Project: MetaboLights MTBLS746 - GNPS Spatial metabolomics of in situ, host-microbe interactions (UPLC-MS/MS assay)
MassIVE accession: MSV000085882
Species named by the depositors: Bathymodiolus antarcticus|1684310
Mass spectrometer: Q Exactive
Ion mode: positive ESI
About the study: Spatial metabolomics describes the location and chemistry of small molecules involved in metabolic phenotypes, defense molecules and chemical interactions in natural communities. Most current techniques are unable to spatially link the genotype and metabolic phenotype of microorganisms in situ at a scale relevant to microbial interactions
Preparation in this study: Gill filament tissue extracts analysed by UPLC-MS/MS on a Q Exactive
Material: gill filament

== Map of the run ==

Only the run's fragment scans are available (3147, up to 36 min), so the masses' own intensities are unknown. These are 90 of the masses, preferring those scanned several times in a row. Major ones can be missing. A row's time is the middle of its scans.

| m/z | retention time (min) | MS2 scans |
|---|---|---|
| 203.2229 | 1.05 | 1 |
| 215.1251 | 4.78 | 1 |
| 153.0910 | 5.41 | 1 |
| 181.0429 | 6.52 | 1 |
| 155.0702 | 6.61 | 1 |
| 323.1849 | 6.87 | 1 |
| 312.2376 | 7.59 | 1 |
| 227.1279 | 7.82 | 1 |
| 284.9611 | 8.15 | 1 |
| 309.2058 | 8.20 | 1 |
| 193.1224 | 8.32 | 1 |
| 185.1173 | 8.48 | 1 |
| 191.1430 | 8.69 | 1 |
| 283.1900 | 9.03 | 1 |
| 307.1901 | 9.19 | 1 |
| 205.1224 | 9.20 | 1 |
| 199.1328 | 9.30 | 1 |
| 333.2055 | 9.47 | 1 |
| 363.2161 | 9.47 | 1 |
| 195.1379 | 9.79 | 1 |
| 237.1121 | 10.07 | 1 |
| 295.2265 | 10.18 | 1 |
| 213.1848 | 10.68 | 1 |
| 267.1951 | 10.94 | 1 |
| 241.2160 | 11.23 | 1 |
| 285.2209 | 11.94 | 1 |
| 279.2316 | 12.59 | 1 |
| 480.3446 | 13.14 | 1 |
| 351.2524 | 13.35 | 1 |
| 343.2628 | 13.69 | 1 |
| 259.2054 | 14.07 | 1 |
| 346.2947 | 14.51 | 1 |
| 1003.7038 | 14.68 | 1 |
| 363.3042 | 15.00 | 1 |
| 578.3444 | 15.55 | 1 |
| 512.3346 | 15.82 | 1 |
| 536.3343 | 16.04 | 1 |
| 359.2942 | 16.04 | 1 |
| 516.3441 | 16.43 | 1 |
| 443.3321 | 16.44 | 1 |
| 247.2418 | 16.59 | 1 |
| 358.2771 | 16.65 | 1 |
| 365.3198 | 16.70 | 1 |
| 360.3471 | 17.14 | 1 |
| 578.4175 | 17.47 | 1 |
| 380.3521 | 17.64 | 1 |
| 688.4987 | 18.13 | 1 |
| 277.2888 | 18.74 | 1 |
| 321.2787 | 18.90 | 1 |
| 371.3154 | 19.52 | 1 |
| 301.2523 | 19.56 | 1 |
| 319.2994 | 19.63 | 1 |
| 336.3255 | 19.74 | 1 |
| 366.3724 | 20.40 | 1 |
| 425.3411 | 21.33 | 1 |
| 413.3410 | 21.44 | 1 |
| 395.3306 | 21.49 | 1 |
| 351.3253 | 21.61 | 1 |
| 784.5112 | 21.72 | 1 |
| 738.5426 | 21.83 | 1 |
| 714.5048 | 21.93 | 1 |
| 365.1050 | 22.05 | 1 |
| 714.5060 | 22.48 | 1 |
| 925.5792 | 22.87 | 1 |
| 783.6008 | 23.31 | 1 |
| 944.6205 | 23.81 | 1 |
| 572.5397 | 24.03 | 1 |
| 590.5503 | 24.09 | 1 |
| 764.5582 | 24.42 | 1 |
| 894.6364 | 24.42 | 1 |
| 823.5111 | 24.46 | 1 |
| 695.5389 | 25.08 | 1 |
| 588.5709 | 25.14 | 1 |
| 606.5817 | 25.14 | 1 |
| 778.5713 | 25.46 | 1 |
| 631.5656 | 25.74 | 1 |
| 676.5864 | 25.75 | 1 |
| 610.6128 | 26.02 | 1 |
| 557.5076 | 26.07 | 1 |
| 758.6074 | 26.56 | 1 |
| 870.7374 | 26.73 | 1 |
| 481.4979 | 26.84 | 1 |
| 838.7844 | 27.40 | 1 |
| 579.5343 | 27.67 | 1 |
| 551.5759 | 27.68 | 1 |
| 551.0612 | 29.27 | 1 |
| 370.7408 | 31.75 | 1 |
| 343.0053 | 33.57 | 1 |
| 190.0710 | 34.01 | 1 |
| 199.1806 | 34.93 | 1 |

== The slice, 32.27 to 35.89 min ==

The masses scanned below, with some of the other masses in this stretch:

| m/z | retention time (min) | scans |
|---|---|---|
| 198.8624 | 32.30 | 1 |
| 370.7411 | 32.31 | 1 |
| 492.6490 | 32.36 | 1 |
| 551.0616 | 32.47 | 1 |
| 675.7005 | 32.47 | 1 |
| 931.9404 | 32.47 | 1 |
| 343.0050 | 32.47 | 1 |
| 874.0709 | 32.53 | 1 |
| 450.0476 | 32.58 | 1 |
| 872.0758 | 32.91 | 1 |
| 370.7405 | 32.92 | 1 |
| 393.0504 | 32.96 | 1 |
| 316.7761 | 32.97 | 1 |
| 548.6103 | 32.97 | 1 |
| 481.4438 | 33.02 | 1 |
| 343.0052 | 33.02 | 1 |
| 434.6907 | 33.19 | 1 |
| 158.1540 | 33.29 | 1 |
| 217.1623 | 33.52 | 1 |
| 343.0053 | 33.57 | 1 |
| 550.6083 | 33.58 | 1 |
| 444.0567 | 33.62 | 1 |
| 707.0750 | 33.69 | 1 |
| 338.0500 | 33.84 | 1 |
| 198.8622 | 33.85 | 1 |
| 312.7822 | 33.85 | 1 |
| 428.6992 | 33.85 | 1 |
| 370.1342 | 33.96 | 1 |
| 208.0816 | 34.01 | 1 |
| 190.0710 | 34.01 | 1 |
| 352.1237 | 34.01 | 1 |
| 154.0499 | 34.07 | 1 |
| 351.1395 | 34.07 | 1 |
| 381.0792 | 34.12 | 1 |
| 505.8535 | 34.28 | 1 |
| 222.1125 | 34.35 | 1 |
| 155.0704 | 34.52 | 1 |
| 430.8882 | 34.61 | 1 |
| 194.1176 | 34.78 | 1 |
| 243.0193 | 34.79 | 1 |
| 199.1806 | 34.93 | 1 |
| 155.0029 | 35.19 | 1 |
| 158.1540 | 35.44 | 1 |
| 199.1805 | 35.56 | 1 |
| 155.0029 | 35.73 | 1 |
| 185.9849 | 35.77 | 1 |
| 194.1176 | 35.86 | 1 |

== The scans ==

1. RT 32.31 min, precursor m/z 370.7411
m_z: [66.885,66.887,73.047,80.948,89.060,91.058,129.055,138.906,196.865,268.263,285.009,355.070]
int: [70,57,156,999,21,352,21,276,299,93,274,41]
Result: Likely salt cluster ion: Cl6Na7+.

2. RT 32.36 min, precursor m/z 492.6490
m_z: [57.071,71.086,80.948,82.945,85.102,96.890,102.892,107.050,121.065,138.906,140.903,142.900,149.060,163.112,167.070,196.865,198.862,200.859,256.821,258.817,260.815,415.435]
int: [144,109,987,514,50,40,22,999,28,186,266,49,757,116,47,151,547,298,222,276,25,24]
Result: Low-mass fragments fit 163.112 C11H15O+, 107.050 C7H7O+, 71.086 C5H11+. Formula: undetermined. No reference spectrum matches.

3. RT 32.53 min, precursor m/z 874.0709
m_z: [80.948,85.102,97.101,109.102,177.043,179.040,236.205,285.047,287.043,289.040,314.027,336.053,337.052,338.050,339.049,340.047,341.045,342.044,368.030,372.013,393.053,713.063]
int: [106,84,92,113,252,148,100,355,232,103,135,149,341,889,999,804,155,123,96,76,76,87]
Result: Low-mass fragments fit 109.102 C8H13+, 97.101 C7H13+, 85.102 C6H13+. Formula: undetermined. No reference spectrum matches.

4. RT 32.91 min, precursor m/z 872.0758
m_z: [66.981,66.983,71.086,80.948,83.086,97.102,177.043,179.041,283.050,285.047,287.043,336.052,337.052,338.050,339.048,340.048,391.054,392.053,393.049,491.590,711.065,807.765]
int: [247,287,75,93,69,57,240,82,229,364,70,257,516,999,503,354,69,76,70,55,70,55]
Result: Low-mass fragments fit 97.102 C7H13+, 83.086 C6H11+, 71.086 C5H11+. Formula: undetermined. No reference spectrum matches.

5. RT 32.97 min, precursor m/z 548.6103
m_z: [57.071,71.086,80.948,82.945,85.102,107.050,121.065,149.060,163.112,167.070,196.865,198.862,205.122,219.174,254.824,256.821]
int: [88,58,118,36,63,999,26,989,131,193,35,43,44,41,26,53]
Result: Low-mass fragments fit 163.112 C11H15O+, 107.050 C7H7O+, 85.102 C6H13+, 71.086 C5H11+. Formula: undetermined. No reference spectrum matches.

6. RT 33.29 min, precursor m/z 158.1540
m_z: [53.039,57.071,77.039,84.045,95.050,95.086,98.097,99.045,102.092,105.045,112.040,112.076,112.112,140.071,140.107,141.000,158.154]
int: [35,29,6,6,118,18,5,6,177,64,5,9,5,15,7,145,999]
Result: C9H20NO+; most likely C9H19NO as [M+H]+. No structure assigned.

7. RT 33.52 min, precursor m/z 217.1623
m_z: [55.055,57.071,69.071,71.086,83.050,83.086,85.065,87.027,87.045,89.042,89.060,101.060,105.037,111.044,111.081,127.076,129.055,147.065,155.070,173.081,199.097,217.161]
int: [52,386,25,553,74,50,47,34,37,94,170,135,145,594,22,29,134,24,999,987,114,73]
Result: Low-mass fragments fit 83.086 C6H11+, 71.086 C5H11+. Formula: undetermined. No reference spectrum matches.

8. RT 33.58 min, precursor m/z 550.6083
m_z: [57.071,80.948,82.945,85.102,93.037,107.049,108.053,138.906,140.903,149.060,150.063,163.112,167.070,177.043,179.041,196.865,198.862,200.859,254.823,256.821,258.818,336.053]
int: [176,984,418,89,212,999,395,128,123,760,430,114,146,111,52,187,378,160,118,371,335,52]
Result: Low-mass fragments fit 163.112 C11H15O+, 107.049 C7H7O+, 85.102 C6H13+. Formula: undetermined. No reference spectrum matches.

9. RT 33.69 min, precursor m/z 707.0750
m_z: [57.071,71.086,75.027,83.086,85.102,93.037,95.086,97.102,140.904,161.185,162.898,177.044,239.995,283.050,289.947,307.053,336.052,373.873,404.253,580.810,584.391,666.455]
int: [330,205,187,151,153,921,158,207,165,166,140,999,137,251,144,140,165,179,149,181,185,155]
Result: Low-mass fragments fit 97.102 C7H13+, 95.086 C7H11+, 85.102 C6H13+, 83.086 C6H11+. Formula: undetermined. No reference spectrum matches.

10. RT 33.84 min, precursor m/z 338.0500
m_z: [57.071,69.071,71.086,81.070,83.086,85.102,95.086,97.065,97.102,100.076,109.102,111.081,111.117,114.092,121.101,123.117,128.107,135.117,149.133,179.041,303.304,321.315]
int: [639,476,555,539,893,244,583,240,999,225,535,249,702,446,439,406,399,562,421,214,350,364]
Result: Low-mass fragments fit 135.117 C10H15+, 128.107 C7H14NO+, 123.117 C9H15+, 114.092 C6H12NO+, 111.117 C8H15+, 111.081 C7H11O+, 109.102 C8H13+, 100.076 C5H10NO+, 97.102 C7H13+, 97.065 C6H9O+, 95.086 C7H11+, 85.102 C6H13+, 83.086 C6H11+, 81.070 C6H9+, 71.086 C5H11+, 69.071 C5H9+. Ranked ion formulas (unconfirmed): C14H17BrN3O2+, score 0.48; C17H15Cl2FNO+, score 0.34. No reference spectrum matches.

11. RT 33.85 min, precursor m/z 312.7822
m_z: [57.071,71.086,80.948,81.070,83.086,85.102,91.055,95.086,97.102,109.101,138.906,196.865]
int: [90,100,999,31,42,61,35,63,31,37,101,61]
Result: Likely salt cluster ion: Cl5Na6+.

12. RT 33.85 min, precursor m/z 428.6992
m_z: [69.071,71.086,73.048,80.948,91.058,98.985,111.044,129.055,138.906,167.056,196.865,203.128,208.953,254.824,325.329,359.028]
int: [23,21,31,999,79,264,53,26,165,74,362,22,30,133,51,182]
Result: Likely inorganic or metal-containing ion.

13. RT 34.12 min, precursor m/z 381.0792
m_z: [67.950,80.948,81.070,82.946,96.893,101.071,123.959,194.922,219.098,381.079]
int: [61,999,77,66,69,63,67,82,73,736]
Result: Likely inorganic or metal-containing ion.

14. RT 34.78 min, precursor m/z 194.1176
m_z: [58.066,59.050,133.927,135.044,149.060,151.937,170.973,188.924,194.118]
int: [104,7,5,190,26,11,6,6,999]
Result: [M]+ of C11H16NO2; a weak lead is (4-carboxyphenyl)methyl-trimethylazanium, C[N+](C)(C)Cc1ccc(C(=O)O)cc1 or something close to it.
Peak assignments: 194.118: precursor | 149.060: C9H9O2+ loss of C2H7N | 135.044: C8H7O2+ loss of C3H9N | 58.066: C3H8N+
Chance of each structure for C11H16NO2 [M]+: (4-carboxyphenyl)methyl-trimethylazanium, C[N+](C)(C)Cc1ccc(C(=O)O)cc1 34% | (3-carboxyphenyl)methyl-trimethylazanium, C[N+](C)(C)Cc1cccc(C(=O)O)c1 6% | other 60%

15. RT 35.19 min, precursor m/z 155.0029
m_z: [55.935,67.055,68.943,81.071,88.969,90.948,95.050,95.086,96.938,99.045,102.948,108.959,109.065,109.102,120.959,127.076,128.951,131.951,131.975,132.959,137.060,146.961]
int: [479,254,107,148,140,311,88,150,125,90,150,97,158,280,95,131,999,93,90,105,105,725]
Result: Likely inorganic or metal-containing ion.

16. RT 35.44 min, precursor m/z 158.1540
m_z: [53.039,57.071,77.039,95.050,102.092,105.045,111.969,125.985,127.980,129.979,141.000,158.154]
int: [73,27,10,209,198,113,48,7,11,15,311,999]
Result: C9H20NO+; most likely C9H19NO as [M+H]+. No structure assigned.

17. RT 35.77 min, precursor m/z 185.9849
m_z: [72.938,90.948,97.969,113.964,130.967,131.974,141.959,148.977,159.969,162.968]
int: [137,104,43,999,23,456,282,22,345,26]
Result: Likely inorganic or metal-containing ion.

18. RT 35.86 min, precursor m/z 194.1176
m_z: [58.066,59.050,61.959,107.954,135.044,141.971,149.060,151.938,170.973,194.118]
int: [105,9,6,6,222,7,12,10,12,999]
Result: [M]+ of C11H16NO2; a weak lead is (4-carboxyphenyl)methyl-trimethylazanium, C[N+](C)(C)Cc1ccc(C(=O)O)cc1 or something close to it.
Peak assignments: 194.118: precursor | 149.060: C9H9O2+ loss of C2H7N | 135.044: C8H7O2+ loss of C3H9N | 58.066: C3H8N+
Chance of each structure for C11H16NO2 [M]+: (4-carboxyphenyl)methyl-trimethylazanium, C[N+](C)(C)Cc1ccc(C(=O)O)cc1 34% | (3-carboxyphenyl)methyl-trimethylazanium, C[N+](C)(C)Cc1cccc(C(=O)O)c1 6% | other 60%

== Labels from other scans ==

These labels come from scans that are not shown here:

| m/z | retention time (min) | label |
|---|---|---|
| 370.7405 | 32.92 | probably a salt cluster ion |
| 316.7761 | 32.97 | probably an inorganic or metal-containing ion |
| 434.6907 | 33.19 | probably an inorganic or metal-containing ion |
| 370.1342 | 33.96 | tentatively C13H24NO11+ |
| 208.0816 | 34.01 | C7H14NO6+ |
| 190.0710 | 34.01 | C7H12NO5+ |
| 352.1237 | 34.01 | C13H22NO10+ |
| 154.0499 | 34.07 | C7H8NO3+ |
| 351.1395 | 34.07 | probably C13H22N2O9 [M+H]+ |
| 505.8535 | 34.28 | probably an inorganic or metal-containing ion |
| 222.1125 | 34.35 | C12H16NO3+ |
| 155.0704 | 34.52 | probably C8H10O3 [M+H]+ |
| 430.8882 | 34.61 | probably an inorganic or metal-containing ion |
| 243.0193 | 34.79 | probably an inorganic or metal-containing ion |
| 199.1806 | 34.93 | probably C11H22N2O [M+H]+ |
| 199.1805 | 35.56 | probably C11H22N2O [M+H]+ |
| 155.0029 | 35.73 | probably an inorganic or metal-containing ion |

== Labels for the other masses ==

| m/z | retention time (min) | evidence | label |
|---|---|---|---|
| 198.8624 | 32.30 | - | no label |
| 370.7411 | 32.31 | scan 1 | probably a salt cluster ion |
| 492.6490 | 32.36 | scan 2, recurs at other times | no label (perhaps background, or a peak's tail) |
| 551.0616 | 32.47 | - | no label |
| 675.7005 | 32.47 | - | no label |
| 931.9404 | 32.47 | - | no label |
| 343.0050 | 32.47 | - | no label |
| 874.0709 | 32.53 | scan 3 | no label |
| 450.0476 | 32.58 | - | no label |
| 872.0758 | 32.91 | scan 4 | no label |
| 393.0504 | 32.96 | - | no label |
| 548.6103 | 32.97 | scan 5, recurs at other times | no label (perhaps background, or a peak's tail) |
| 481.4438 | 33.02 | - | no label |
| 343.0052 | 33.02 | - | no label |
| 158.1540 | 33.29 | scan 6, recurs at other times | probably C9H19NO [M+H]+ (perhaps background, or a peak's tail) |
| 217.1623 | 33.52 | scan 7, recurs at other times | no label (perhaps background, or a peak's tail) |
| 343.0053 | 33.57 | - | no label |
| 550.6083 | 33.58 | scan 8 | no label |
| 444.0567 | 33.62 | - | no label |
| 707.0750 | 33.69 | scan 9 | no label |
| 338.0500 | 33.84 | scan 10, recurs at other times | no label (perhaps background, or a peak's tail) |
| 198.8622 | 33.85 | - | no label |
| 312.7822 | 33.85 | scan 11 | probably a salt cluster ion |
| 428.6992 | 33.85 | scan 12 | probably an inorganic or metal-containing ion |
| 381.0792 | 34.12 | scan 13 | probably an inorganic or metal-containing ion |
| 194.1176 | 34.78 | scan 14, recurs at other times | tentatively (4-carboxyphenyl)methyl-trimethylazanium or an isomer, C11H16NO2 [M]+, usually a lab contaminant (perhaps background, or a peak's tail) |
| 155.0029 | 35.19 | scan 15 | probably an inorganic or metal-containing ion |
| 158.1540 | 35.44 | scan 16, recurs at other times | probably C9H19NO [M+H]+ (perhaps background, or a peak's tail) |
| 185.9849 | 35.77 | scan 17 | probably an inorganic or metal-containing ion |
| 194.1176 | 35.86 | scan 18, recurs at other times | tentatively (4-carboxyphenyl)methyl-trimethylazanium or an isomer, C11H16NO2 [M]+, usually a lab contaminant (perhaps background, or a peak's tail) |